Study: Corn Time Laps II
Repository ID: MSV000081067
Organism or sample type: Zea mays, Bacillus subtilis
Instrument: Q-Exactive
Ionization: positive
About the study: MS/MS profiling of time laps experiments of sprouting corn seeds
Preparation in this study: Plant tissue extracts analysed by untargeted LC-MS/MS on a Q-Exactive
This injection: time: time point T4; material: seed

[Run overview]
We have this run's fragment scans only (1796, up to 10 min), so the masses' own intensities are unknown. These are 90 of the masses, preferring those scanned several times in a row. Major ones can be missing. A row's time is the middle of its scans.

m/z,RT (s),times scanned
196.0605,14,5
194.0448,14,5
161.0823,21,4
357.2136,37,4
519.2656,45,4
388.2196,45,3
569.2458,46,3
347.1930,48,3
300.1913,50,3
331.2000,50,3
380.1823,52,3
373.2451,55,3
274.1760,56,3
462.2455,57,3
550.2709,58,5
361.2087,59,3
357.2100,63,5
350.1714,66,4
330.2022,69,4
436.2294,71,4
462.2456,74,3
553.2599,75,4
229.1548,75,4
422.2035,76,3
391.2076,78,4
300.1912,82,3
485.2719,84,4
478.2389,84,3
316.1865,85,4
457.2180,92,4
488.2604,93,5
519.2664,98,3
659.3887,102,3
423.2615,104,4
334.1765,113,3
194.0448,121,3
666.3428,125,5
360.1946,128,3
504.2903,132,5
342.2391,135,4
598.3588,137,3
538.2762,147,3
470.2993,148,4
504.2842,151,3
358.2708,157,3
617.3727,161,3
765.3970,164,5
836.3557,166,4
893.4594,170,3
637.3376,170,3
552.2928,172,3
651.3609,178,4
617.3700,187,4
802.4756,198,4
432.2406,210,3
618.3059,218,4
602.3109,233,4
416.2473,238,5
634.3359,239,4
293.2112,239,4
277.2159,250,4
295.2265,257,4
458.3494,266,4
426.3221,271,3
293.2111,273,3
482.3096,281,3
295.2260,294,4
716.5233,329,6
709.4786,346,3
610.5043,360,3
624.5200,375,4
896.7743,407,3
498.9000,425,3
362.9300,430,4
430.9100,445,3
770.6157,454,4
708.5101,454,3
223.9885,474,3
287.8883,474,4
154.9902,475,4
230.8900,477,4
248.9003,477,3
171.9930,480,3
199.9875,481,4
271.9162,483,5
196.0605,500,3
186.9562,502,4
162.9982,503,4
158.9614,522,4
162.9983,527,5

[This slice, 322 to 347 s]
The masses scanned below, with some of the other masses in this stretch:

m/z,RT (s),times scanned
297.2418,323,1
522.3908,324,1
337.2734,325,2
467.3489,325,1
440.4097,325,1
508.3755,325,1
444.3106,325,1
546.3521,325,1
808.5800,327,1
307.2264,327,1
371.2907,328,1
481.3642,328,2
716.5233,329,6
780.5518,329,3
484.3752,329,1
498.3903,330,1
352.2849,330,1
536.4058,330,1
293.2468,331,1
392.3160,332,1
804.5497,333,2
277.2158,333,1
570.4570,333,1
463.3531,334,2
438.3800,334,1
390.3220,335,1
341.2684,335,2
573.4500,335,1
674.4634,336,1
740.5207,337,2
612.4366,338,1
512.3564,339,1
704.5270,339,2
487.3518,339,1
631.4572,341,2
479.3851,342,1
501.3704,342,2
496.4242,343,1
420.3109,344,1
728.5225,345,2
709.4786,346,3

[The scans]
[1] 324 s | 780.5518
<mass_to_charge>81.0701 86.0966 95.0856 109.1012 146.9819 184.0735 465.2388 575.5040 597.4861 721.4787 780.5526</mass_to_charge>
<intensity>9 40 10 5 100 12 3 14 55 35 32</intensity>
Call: Likely formula C42H80NO8P ([M+Na]+, ion C42H80NNaO8P+). (p = 0.99). Likely class: Glycerophospholipids.
Peak assignments: 81.0701 C6H9+ | 86.0966 C5H12N+ | 95.0856 C7H11+ | 109.1012 C8H13+ | 146.9819 C2H5NaO4P+ | 721.4787 C39H71NaO8P+ (C3H9N lost) | 780.5526 precursor

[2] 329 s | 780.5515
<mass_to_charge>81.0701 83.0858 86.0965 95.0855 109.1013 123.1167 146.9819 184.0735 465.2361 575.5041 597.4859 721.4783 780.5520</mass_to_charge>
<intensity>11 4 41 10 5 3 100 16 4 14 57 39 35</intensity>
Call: Likely formula C42H80NO8P ([M+Na]+, ion C42H80NNaO8P+). (p = 0.99). Likely class: Glycerophospholipids.
Peak assignments: 81.0701 C6H9+ | 86.0965 C5H12N+ | 95.0855 C7H11+ | 109.1013 C8H13+ | 146.9819 C2H5NaO4P+ | 721.4783 C39H71NaO8P+ (C3H9N lost) | 780.5520 precursor

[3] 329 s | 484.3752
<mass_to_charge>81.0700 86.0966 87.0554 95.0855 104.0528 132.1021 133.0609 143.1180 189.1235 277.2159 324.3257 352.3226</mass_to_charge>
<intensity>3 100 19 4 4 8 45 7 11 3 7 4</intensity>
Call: Likely formula C26H49N3O5 ([M+H]+, ion C26H50N3O5+). (p = 0.99).
Peak assignments: 86.0966 C5H12N+ | 87.0554 C3H7N2O+ | 132.1021 C6H14NO2+ | 133.0609 C4H9N2O3+ | 143.1180 C7H15N2O+ | 189.1235 C8H17N2O3+ | 324.3257 C21H42NO+ (C5H8N2O4 lost)

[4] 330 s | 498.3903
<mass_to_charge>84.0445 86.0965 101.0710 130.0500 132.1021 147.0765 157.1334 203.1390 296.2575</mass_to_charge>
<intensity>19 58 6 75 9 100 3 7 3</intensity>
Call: Likely formula C27H51N3O5 ([M+H]+, ion C27H52N3O5+). (p = 0.99). Likely class: Carboxylic acids and derivatives.
Peak assignments: 84.0445 C4H6NO+ | 86.0965 C5H12N+ | 101.0710 C4H9N2O+ | 130.0500 C5H8NO3+ | 132.1021 C6H14NO2+ | 147.0765 C5H11N2O3+ | 203.1390 C9H19N2O3+

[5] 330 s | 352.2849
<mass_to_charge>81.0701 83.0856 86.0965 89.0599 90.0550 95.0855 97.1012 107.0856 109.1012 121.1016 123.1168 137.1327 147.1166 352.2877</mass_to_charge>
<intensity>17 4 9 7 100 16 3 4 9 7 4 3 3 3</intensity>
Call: C21H37NO3, [M+H]+: FA 18:2 amide of alanine or an isomer (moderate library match). Class: N-acyl amide.
Peak assignments: 81.0701 C6H9+ | 83.0856 C6H11+ | 86.0965 C5H12N+ | 90.0550 C3H8NO2+ | 95.0855 C7H11+ | 97.1012 C7H13+ | 107.0856 C8H11+ | 109.1012 C8H13+ | 121.1016 C9H13+ | 123.1168 C9H15+ | 137.1327 C10H17+ | 147.1166 C11H15+ | 352.2877 precursor

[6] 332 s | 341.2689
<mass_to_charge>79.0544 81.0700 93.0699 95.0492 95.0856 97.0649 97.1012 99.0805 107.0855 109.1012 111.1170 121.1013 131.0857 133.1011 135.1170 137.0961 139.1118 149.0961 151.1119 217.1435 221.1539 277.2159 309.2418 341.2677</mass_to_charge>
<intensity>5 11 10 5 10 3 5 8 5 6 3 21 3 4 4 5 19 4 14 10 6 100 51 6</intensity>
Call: Likely formula C20H36O4 ([M+H]+, ion C20H37O4+). (p = 0.96).
Peak assignments: 79.0544 C6H7+ | 81.0700 C6H9+ | 93.0699 C7H9+ | 95.0492 C6H7O+ | 95.0856 C7H11+ | 97.1012 C7H13+ | 99.0805 C6H11O+ | 107.0855 C8H11+ | 109.1012 C8H13+ | 121.1013 C9H13+ | 133.1011 C10H13+ | 135.1170 C10H15+ | 137.0961 C9H13O+ | 139.1118 C9H15O+ | 149.0961 C10H13O+ | 151.1119 C10H15O+ (C10H22O3 lost) | 217.1435 C11H21O4+ (C9H16 lost) | 277.2159 C18H29O2+ | 309.2418 C19H33O3+ (CH4O lost) | 341.2677 precursor

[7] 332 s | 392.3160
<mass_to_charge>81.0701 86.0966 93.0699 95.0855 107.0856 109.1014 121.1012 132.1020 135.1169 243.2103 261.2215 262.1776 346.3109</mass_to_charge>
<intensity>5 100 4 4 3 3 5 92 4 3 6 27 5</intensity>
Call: Likely formula C24H41NO3 ([M+H]+, ion C24H42NO3+). (p = 0.98). Likely class: Carboxylic acids and derivatives.
Peak assignments: 81.0701 C6H9+ | 86.0966 C5H12N+ | 95.0855 C7H11+ | 121.1012 C9H13+ | 132.1020 C6H14NO2+ | 261.2215 C18H29O+ (C6H13NO2 lost) | 346.3109 C23H40NO+ (CH2O2 lost)

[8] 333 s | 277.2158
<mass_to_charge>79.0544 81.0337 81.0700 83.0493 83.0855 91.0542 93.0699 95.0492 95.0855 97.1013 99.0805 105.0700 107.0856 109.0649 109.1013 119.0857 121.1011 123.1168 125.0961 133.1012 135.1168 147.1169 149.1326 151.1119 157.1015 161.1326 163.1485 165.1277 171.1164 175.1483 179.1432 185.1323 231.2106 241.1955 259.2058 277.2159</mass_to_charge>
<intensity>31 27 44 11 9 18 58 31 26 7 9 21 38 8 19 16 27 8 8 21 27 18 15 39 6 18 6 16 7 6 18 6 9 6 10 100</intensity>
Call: The ion is C18H29O2+. (p = 1.00).
Peak assignments: 79.0544 C6H7+ (C12H22O2 lost) | 81.0337 C5H5O+ (C13H24O lost) | 81.0700 C6H9+ (C12H20O2 lost) | 83.0493 C5H7O+ (C13H22O lost) | 83.0855 C6H11+ (C12H18O2 lost) | 91.0542 C7H7+ (C11H22O2 lost) | 93.0699 C7H9+ (C11H20O2 lost) | 95.0492 C6H7O+ (C12H22O lost) | 95.0855 C7H11+ (C11H18O2 lost) | 97.1013 C7H13+ (C11H16O2 lost) | 99.0805 C6H11O+ (C12H18O lost) | 105.0700 C8H9+ (C10H20O2 lost) | 107.0856 C8H11+ (C10H18O2 lost) | 109.0649 C7H9O+ (C11H20O lost) | 109.1013 C8H13+ (C10H16O2 lost) | 119.0857 C9H11+ (C9H18O2 lost) | 121.1011 C9H13+ (C9H16O2 lost) | 123.1168 C9H15+ (C9H14O2 lost) | 125.0961 C8H13O+ (C10H16O lost) | 133.1012 C10H13+ (C8H16O2 lost) | 135.1168 C10H15+ (C8H14O2 lost) | 147.1169 C11H15+ (C7H14O2 lost) | 149.1326 C11H17+ (C7H12O2 lost) | 151.1119 C10H15O+ (C8H14O lost) | 161.1326 C12H17+ (C6H12O2 lost) | 163.1485 C12H19+ (C6H10O2 lost) | 165.1277 C11H17O+ (C7H12O lost) | 175.1483 C13H19+ (C5H10O2 lost) | 179.1432 C12H19O+ (C6H10O lost) | 231.2106 C17H27+ (CH2O2 lost) | 241.1955 C18H25+ (2 H2O lost) | 259.2058 C18H27O+ (H2O lost) | 277.2159 precursor

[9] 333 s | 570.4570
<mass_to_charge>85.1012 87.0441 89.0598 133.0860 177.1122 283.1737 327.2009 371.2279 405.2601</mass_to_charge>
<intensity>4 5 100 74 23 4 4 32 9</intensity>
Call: Likely formula C29H60O9 ([M+NH4]+, ion C29H64NO9+). (p = 0.96). Likely class: Organooxygen compounds.
Ranked candidates for C29H60O9 [M+NH4]+: CCCCCCCCCCCC(C)OCCOCCOCCOCCOCCOCCOCCOCCO (26%) | CCCCCCCCCCCCCOCCOCCOCCOCCOCCOCCOCCOCCO (14%) | CCCCCCCCCCC(CC)OCCOCCOCCOCCOCCOCCOCCOCCO (in silico) (4%) | CCCCCCC(CCCCCC)OCCOCCOCCOCCOCCOCCOCCOCCO (in silico) (3%) | not listed (53%)
Peak assignments: 87.0441 C4H7O2+ | 89.0598 C4H9O2+ | 133.0860 C6H13O3+ | 177.1122 C8H17O4+ | 371.2279 C16H35O9+ (C13H29N lost)

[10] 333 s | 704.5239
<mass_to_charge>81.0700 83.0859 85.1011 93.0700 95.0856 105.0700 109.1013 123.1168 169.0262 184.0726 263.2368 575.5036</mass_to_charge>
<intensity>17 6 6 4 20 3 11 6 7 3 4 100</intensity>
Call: The ion is C38H75NO8P+. (p = 1.00).
Peak assignments: 81.0700 C6H9+ | 83.0859 C6H11+ | 85.1011 C6H13+ | 93.0700 C7H9+ | 95.0856 C7H11+ | 109.1013 C8H13+ | 123.1168 C9H15+ | 169.0262 C4H10O5P+ | 575.5036 C37H67O4+

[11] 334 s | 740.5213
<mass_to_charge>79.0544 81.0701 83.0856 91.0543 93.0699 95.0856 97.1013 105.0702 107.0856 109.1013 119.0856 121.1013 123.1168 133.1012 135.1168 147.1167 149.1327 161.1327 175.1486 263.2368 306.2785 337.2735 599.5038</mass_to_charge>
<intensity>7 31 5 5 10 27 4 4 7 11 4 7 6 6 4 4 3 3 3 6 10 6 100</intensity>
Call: phosphatidylethanolamine; PE 36:4; C41H74NO8P; [M+H]+.
Peak assignments: 79.0544 C6H7+ | 81.0701 C6H9+ | 83.0856 C6H11+ | 91.0543 C7H7+ | 93.0699 C7H9+ | 95.0856 C7H11+ | 107.0856 C8H11+ | 109.1013 C8H13+ | 121.1013 C9H13+ | 123.1168 C9H15+ | 133.1012 C10H13+ | 135.1168 C10H15+ | 263.2368 C18H31O+ | 306.2785 C20H36NO+ | 337.2735 C21H37O3+ | 599.5038 C39H67O4+ (C2H8NO4P lost)

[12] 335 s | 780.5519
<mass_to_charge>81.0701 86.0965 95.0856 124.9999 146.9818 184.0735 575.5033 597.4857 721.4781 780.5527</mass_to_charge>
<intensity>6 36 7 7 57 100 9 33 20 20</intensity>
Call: The ion is C42H80NNaO8P+. (p = 0.99).
Peak assignments: 81.0701 C6H9+ | 86.0965 C5H12N+ | 95.0856 C7H11+ | 146.9818 C2H5NaO4P+ | 721.4781 C39H71NaO8P+ (C3H9N lost) | 780.5527 precursor

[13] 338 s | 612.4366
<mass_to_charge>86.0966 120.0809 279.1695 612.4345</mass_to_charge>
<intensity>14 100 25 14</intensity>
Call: The ion is C36H58N3O5+. (p = 0.99).
Peak assignments: 86.0966 C5H12N+ | 120.0809 C8H10N+ | 279.1695 C15H23N2O3+ | 612.4345 precursor

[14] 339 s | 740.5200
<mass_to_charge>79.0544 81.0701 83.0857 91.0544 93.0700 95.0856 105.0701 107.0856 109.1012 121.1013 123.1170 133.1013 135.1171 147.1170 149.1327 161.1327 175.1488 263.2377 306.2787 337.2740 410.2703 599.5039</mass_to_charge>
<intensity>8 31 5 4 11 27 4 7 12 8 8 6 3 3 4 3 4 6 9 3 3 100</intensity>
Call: Fragments are those of a phosphatidylethanolamine. Mass fits PE 36:4, C41H74NO8P, as [M+H]+. Only the total of carbons and double bonds is known.
Peak assignments: 79.0544 C6H7+ | 81.0701 C6H9+ | 83.0857 C6H11+ | 93.0700 C7H9+ | 95.0856 C7H11+ | 107.0856 C8H11+ | 109.1012 C8H13+ | 121.1013 C9H13+ | 123.1170 C9H15+ | 133.1013 C10H13+ | 263.2377 C18H31O+ | 306.2787 C20H36NO+ | 599.5039 C39H67O4+ (C2H8NO4P lost)

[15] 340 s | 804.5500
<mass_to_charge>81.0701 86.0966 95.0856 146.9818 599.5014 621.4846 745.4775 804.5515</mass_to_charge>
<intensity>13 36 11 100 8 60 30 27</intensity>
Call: Tentatively the lipid PC 36:4 (C44H80NO8P, [M+Na]+). (p = 0.59).
Peak assignments: 81.0701 C6H9+ | 86.0966 C5H12N+ | 95.0856 C7H11+ | 146.9818 C2H5NaO4P+ | 745.4775 C41H71NaO8P+ (C3H9N lost) | 804.5515 precursor

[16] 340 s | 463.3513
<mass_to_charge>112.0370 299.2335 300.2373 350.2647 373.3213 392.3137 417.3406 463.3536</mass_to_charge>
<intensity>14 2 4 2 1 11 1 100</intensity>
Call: Likely formula C25H48N2O4 ([M+Na]+, ion C25H48N2NaO4+). (p = 0.99). Likely class: Carboxylic acids and derivatives.
Ranked candidates for C25H48N2O4 [M+Na]+: CCCCCCCCCCCCCCCC(=O)NC(C(=O)NC(C)C(=O)O)C(C)CC (in silico) (7%) | CCCCCCCCCCCCCCCC(=O)NC(CC(C)C)C(=O)NC(C)C(=O)O (in silico) (6%) | not listed (87%)
Peak assignments: 112.0370 C3H7NNaO2+ | 373.3213 C24H41N2O+ | 392.3137 C22H43NNaO3+ (C3H5NO lost) | 463.3536 precursor

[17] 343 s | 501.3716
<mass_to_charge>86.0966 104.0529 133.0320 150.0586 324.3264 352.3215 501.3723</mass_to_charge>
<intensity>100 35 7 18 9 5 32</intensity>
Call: Ion formula probably C27H53N2O4S+. (p = 0.83). Likely class: Carboxylic acids and derivatives.
Peak assignments: 86.0966 C5H12N+ | 104.0529 C4H10NS+ | 133.0320 C5H9O2S+ | 150.0586 C5H12NO2S+ | 324.3264 C21H42NO+ (C6H11NO3S lost) | 352.3215 C22H42NO2+ (C5H11NO2S lost) | 501.3723 precursor

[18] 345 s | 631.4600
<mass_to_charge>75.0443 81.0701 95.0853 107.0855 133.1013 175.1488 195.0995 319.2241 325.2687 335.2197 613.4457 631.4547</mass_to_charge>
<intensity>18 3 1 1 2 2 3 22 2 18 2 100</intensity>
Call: Small ions: 133.1013 C10H13+, 107.0855 C8H11+, 95.0853 C7H11+, 81.0701 C6H9+, 75.0443 C3H7O2+. No confident formula. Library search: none.

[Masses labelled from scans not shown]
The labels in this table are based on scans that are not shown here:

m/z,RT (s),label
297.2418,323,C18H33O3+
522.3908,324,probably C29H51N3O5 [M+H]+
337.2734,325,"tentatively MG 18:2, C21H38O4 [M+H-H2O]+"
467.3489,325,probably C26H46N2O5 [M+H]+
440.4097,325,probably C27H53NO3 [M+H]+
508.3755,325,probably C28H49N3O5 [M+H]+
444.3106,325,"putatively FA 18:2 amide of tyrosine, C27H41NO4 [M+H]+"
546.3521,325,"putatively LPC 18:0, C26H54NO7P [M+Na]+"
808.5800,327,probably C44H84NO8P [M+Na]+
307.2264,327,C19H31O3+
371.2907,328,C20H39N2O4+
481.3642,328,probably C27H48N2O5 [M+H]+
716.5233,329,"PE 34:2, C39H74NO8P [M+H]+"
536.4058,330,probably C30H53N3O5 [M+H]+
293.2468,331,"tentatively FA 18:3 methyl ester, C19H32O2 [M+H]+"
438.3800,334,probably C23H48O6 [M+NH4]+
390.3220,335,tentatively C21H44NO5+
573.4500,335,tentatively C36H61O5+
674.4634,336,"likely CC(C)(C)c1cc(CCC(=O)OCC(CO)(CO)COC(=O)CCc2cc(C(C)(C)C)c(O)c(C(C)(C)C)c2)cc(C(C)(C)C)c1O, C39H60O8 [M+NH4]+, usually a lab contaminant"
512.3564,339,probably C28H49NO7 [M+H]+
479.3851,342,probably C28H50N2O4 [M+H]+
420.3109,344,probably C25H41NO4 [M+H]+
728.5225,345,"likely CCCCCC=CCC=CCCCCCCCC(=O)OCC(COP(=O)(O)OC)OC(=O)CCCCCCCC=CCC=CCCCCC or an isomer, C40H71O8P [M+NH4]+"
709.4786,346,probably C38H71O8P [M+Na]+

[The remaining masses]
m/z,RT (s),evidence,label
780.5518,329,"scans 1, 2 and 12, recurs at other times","probably C42H80NO8P [M+Na]+ (perhaps background, or a peak's tail)"
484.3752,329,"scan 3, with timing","probably C26H49N3O5 [M+H]+, though it may just be [M+2Na-H]+ of the molecule that gives 440.4097 (C27H53NO3)"
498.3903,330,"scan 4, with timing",probably [M+NH4]+ of the molecule that gives 481.3642 (C27H48N2O5)
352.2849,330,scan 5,"tentatively FA 18:2 amide of alanine or an isomer, C21H37NO3 [M+H]+"
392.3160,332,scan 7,probably C24H41NO3 [M+H]+
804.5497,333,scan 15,"tentatively PC 36:4, C44H80NO8P [M+Na]+"
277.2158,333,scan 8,C18H29O2+
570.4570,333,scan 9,probably C29H60O9 [M+NH4]+
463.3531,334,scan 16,probably C25H48N2O4 [M+Na]+
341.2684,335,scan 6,probably C20H36O4 [M+H]+
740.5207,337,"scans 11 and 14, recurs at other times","PE 36:4, C41H74NO8P [M+H]+ (perhaps background, or a peak's tail)"
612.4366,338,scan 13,C36H58N3O5+
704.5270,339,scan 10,C38H75NO8P+
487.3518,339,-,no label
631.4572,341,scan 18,no label
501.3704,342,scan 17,tentatively C27H53N2O4S+
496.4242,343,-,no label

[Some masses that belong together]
- At 328 s, 2 masses probably come from one molecule, C27H48N2O5: 481.3642 [M+H]+ and 498.3903 [M+NH4]+.